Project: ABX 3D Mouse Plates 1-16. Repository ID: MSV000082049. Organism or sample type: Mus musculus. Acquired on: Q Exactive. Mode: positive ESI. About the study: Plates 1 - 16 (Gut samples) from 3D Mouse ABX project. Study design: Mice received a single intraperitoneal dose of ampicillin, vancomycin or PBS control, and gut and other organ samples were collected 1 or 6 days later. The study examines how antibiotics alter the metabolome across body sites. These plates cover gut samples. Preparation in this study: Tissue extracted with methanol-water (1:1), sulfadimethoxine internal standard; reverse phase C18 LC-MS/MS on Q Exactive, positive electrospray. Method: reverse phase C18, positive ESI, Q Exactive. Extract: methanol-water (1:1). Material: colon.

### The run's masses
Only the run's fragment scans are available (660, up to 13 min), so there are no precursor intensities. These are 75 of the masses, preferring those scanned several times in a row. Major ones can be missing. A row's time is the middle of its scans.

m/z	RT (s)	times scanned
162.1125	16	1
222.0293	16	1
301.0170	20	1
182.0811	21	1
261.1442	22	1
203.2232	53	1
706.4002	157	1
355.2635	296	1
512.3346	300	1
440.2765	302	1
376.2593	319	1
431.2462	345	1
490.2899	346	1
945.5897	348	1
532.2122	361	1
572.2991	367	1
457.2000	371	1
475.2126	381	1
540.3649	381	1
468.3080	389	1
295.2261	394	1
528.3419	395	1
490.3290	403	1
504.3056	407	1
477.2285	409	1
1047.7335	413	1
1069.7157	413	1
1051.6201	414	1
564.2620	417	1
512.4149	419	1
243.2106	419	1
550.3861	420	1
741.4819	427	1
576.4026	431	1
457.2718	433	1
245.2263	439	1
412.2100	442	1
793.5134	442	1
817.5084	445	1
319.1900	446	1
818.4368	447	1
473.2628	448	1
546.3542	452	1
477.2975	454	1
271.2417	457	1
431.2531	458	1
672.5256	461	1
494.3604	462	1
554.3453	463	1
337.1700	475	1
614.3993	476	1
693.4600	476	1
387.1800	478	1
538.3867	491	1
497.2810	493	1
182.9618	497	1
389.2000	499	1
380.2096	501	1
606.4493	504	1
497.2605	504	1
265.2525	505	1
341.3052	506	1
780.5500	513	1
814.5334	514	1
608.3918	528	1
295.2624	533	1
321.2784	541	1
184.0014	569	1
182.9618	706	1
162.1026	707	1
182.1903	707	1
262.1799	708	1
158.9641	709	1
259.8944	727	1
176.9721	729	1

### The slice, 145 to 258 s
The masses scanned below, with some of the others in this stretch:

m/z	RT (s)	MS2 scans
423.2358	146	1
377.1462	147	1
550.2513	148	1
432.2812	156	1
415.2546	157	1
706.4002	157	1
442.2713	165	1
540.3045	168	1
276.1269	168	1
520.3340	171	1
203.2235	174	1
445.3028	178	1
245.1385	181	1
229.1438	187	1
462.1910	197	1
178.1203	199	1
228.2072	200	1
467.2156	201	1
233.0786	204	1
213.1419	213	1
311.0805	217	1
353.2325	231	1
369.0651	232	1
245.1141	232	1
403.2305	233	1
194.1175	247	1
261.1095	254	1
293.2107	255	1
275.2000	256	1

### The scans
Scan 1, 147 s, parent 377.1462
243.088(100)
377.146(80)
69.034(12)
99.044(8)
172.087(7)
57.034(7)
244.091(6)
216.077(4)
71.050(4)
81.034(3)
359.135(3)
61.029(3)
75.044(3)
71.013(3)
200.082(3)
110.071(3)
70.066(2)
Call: Riboflavin, C17H20N4O6, [M+H]+, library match (level 2). SMILES c1(=O)nc(O)c2nc3cc(C)c(C)cc3n(CC(O)C(O)C(O)CO)c-2n1 No standard was run, so an isomer is possible.
Peak formulas, by exact mass: 57.034 C3H5O+; 61.029 C2H5O2+; 69.034 C4H5O+; 71.013 C3H3O2+; 71.050 C4H7O+; 75.044 C3H7O2+; 81.034 C5H5O+; 99.044 C5H7O2+; 172.087 C10H10N3+; 200.082 C11H10N3O+; 216.077 C11H10N3O2+; 243.088 C12H11N4O2+ (piece *n1c2nc(=O)nc(O)c-2nc2cc(C)c(C)cc21); 359.135 C17H19N4O5+ (loss of H2O); 377.146 C17H21N4O6+ precursor

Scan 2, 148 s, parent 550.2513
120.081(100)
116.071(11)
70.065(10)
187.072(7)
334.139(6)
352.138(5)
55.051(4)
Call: Likely formula C25H35N5O9 ([M+H]+, ion C25H36N5O9+). Confidence 0.97. Likely class: Polypeptides.
Peak formulas, by exact mass: 70.065 C4H8N+; 116.071 C5H10NO2+; 120.081 C8H10N+; 187.072 C7H11N2O4+; 334.139 C16H20N3O5+

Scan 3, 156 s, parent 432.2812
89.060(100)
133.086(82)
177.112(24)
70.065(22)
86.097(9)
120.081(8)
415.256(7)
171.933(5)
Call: Ion formula C18H42NO10+; adduct and structure open. Confidence 1.00.
Peak formulas, by exact mass: 89.060 C4H9O2+; 133.086 C6H13O3+; 177.112 C8H17O4+

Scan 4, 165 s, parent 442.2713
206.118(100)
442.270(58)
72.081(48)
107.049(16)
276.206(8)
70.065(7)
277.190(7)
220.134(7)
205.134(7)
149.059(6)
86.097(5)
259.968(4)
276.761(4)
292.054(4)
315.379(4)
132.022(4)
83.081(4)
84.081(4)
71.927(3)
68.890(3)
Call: Likely formula C25H35N3O4 ([M+H]+, ion C25H36N3O4+). Confidence 0.95. Likely class: Phenols.
Possible structures for C25H35N3O4 [M+H]+ (probability): NCCCCN(CCCNC(=O)CCc1ccc(O)cc1)C(=O)CCc1ccc(O)cc1 (in silico) 17%; O=C(CCc1ccc(O)cc1)NCCCCNCCCNC(=O)CCc1ccc(O)cc1 (in silico) 3%; other 80%
Peak formulas, by exact mass: 70.065 C4H8N+; 72.081 C4H10N+; 86.097 C5H12N+; 107.049 C7H7O+; 149.059 C9H9O2+; 205.134 C12H17N2O+; 206.118 C12H16NO2+; 220.134 C13H18NO2+; 277.190 C16H25N2O2+; 442.270 C25H36N3O4+ precursor

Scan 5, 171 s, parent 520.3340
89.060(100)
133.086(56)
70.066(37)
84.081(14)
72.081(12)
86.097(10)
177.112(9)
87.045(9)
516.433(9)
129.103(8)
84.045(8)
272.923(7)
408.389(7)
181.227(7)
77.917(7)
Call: Ion formula C22H50NO12+; adduct and structure open. Confidence 0.98. Likely class: Organooxygen compounds.
Peak formulas, by exact mass: 87.045 C4H7O2+; 89.060 C4H9O2+; 133.086 C6H13O3+; 177.112 C8H17O4+

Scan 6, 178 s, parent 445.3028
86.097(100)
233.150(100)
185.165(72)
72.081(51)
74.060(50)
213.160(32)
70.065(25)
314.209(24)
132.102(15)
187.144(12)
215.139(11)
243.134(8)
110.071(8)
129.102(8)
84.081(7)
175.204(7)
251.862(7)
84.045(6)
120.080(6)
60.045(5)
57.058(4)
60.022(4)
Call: Likely formula C21H40N4O6 ([M+H]+, ion C21H41N4O6+). Confidence 0.98.
Peak formulas, by exact mass: 60.045 C2H6NO+; 70.065 C4H8N+; 72.081 C4H10N+; 74.060 C3H8NO+; 84.045 C4H6NO+; 84.081 C5H10N+; 86.097 C5H12N+; 110.071 C5H8N3+; 120.080 C8H10N+; 129.102 C6H13N2O+; 132.102 C6H14NO2+; 185.165 C10H21N2O+; 187.144 C9H19N2O2+; 213.160 C11H21N2O2+; 215.139 C10H19N2O3+; 233.150 C10H21N2O4+; 243.134 C11H19N2O4+; 314.209 C15H28N3O4+

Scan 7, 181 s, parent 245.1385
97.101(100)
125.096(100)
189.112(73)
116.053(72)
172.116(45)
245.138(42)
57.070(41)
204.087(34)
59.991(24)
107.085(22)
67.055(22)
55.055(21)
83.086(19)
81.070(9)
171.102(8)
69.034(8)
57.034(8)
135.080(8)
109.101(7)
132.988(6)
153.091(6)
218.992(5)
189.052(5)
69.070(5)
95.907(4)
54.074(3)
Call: Ion formula C12H21O5+; adduct and structure open. Confidence 1.00.
Peak formulas, by exact mass: 55.055 C4H7+; 57.034 C3H5O+; 57.070 C4H9+; 67.055 C5H7+; 69.034 C4H5O+; 69.070 C5H9+; 81.070 C6H9+; 83.086 C6H11+; 97.101 C7H13+; 107.085 C8H11+; 109.101 C8H13+; 125.096 C8H13O+; 135.080 C9H11O+; 153.091 C9H13O2+ (loss of C3H8O3); 171.102 C9H15O3+ (loss of C3H6O2); 189.112 C9H17O4+ (loss of C3H4O); 245.138 C12H21O5+ precursor

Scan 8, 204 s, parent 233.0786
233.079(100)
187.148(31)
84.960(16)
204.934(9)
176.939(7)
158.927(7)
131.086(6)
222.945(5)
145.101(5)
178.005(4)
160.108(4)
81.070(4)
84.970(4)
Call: Ion formula probably C11H14NaO4+. This spectrum alone may not be enough to confirm it.

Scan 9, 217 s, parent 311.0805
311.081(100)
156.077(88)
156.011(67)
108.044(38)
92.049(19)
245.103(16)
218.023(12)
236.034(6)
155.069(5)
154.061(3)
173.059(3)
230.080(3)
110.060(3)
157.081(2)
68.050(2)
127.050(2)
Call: [M+H]+, C12H14N4O4S, COc1cc(NS(=O)(=O)c2ccc(N)cc2)nc(OC)n1, Sulfadimethoxine [level 2] The isomer Sulfadoxine (COc1ncnc(NS(=O)(=O)c2ccc(N)cc2)c1OC) fits about as well.
Peak formulas, by exact mass: 92.049 C6H6N+; 108.044 C6H6NO+; 110.060 C6H8NO+; 127.050 C5H7N2O2+; 154.061 C6H8N3O2+; 156.011 C6H6NO2S+; 156.077 C6H10N3O2+; 218.023 C6H8N3O4S+ (loss of C6H7N); 245.103 C12H13N4O2+ (loss of H2O2S); 311.081 C12H15N4O4S+ precursor

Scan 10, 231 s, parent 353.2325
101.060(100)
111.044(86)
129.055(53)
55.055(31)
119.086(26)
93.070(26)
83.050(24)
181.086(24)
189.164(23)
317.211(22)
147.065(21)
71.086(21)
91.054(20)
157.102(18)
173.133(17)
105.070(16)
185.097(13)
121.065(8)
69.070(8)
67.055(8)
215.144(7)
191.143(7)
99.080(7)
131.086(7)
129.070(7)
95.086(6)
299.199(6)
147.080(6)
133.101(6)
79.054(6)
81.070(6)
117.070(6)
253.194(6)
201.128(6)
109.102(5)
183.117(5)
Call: Ion formula C20H33O5+; adduct and structure open. Confidence 1.00.
Peak formulas, by exact mass: 55.055 C4H7+; 67.055 C5H7+; 69.070 C5H9+; 71.086 C5H11+; 79.054 C6H7+; 81.070 C6H9+; 83.050 C5H7O+; 91.054 C7H7+; 93.070 C7H9+; 95.086 C7H11+; 99.080 C6H11O+; 101.060 C5H9O2+; 105.070 C8H9+; 109.102 C8H13+; 111.044 C6H7O2+; 117.070 C9H9+; 119.086 C9H11+; 121.065 C8H9O+; 129.055 C6H9O3+; 129.070 C10H9+; 131.086 C10H11+; 133.101 C10H13+; 147.065 C6H11O4+; 157.102 C12H13+; 173.133 C13H17+; 181.086 C10H13O3+; 183.117 C14H15+; 185.097 C13H13O+; 189.164 C14H21+; 191.143 C13H19O+; 253.194 C19H25+; 317.211 C20H29O3+ (loss of 2 H2O)

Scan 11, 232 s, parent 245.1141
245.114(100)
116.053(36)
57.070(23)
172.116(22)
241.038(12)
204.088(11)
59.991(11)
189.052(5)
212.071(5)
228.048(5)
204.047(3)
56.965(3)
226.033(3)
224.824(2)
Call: Ion formula probably C11H21N2S2+. Confidence 0.84.
Peak formulas, by exact mass: 57.070 C4H9+; 59.991 CH2NS+; 116.053 C5H10NS+; 172.116 C9H18NS+ (loss of C2H3NS); 189.052 C7H13N2S2+ (loss of C4H8); 204.088 C9H18NS2+ (loss of C2H3N); 245.114 C11H21N2S2+ precursor

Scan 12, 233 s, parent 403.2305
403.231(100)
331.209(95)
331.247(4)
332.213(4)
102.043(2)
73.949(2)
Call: Likely formula C18H36O8 ([M+Na]+, ion C18H36NaO8+). Another ion of the same compound would help confirm this. Confidence 0.83.
Peak formulas, by exact mass: 331.209 C15H32NaO6+ (loss of C3H4O2); 403.231 C18H36NaO8+ precursor

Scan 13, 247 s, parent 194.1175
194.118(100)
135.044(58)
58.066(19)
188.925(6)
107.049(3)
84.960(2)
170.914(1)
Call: Tentatively (4-carboxyphenyl)methyl-trimethylazanium, C[N+](C)(C)Cc1ccc(C(=O)O)cc1 or a related isomer (C11H16NO2, [M]+). Confidence 0.52.
Possible structures for C11H16NO2 [M]+ (probability): (4-carboxyphenyl)methyl-trimethylazanium, C[N+](C)(C)Cc1ccc(C(=O)O)cc1 34%; (3-carboxyphenyl)methyl-trimethylazanium, C[N+](C)(C)Cc1cccc(C(=O)O)c1 6%; other 60%
Peak formulas, by exact mass: 58.066 C3H8N+; 107.049 C7H7O+ (loss of C4H9NO); 135.044 C8H7O2+ (loss of C3H9N); 194.118 C11H16NO2+ precursor

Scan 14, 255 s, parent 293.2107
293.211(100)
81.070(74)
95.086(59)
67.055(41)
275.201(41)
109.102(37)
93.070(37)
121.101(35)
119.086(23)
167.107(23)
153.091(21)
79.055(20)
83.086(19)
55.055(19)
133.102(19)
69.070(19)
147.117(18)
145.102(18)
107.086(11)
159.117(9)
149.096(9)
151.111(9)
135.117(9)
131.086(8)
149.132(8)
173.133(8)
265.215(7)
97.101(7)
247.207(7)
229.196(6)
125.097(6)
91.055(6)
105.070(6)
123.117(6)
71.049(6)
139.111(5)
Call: Ion formula C18H29O3+; adduct and structure open. Confidence 1.00.
Peak formulas, by exact mass: 55.055 C4H7+; 67.055 C5H7+; 69.070 C5H9+; 71.049 C4H7O+; 79.055 C6H7+; 81.070 C6H9+; 83.086 C6H11+; 91.055 C7H7+; 93.070 C7H9+; 95.086 C7H11+; 97.101 C7H13+; 105.070 C8H9+; 107.086 C8H11+; 109.102 C8H13+; 119.086 C9H11+; 121.101 C9H13+; 123.117 C9H15+; 125.097 C8H13O+; 131.086 C10H11+; 133.102 C10H13+; 135.117 C10H15+; 139.111 C9H15O+; 145.102 C11H13+; 147.117 C11H15+; 149.096 C10H13O+; 149.132 C11H17+; 151.111 C10H15O+; 153.091 C9H13O2+; 159.117 C12H15+; 167.107 C10H15O2+; 173.133 C13H17+; 229.196 C17H25+ (loss of CH2O2 + H2O); 247.207 C17H27O+ (loss of CH2O2); 265.215 C17H29O2+ (loss of CO); 275.201 C18H27O2+ (loss of H2O); 293.211 C18H29O3+ precursor

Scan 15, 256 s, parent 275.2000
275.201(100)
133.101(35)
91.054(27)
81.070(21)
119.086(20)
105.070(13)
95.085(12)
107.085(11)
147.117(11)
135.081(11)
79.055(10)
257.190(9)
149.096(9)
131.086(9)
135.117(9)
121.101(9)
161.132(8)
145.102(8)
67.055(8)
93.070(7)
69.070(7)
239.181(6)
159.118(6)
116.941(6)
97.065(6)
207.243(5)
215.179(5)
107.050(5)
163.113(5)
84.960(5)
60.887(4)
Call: Ion formula C18H27O2+; adduct and structure open. Confidence 1.00. Likely class: Fatty Acyls.
Peak formulas, by exact mass: 67.055 C5H7+; 69.070 C5H9+; 79.055 C6H7+; 81.070 C6H9+; 91.054 C7H7+; 93.070 C7H9+; 95.085 C7H11+; 97.065 C6H9O+; 105.070 C8H9+; 107.050 C7H7O+; 107.085 C8H11+; 119.086 C9H11+; 121.101 C9H13+; 131.086 C10H11+; 133.101 C10H13+; 135.081 C9H11O+; 135.117 C10H15+; 145.102 C11H13+; 147.117 C11H15+; 149.096 C10H13O+; 159.118 C12H15+; 161.132 C12H17+; 215.179 C16H23+ (loss of C2H4O2); 239.181 C18H23+ (loss of 2 H2O); 257.190 C18H25O+ (loss of H2O); 275.201 C18H27O2+ precursor

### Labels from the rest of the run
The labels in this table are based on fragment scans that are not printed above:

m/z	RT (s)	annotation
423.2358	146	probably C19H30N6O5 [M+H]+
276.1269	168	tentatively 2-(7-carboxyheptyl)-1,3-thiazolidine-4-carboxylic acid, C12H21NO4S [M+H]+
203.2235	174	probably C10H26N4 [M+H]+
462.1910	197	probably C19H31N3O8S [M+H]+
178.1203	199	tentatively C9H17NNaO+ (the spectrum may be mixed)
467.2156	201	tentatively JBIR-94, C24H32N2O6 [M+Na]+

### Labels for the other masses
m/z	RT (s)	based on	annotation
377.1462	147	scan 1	putatively Riboflavin, C17H20N4O6 [M+H]+
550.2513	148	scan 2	probably C25H35N5O9 [M+H]+
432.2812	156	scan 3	C18H42NO10+
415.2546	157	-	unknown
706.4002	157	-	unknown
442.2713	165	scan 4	probably C25H35N3O4 [M+H]+
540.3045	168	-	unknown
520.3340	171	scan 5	C22H50NO12+
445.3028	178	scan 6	probably C21H40N4O6 [M+H]+
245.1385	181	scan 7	C12H21O5+
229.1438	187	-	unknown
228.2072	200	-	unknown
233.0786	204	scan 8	tentatively C11H14NaO4+
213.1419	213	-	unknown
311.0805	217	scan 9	putatively Sulfadimethoxine or an isomer, C12H14N4O4S [M+H]+, often an added standard
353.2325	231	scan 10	C20H33O5+
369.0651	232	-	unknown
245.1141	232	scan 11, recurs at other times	tentatively C11H21N2S2+ (perhaps background, or a peak's tail)
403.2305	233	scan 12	probably C18H36O8 [M+Na]+
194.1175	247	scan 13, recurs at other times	tentatively (4-carboxyphenyl)methyl-trimethylazanium or an isomer, C11H16NO2 [M]+, usually a lab contaminant (perhaps background, or a peak's tail)
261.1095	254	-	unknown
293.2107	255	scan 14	C18H29O3+
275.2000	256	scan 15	C18H27O2+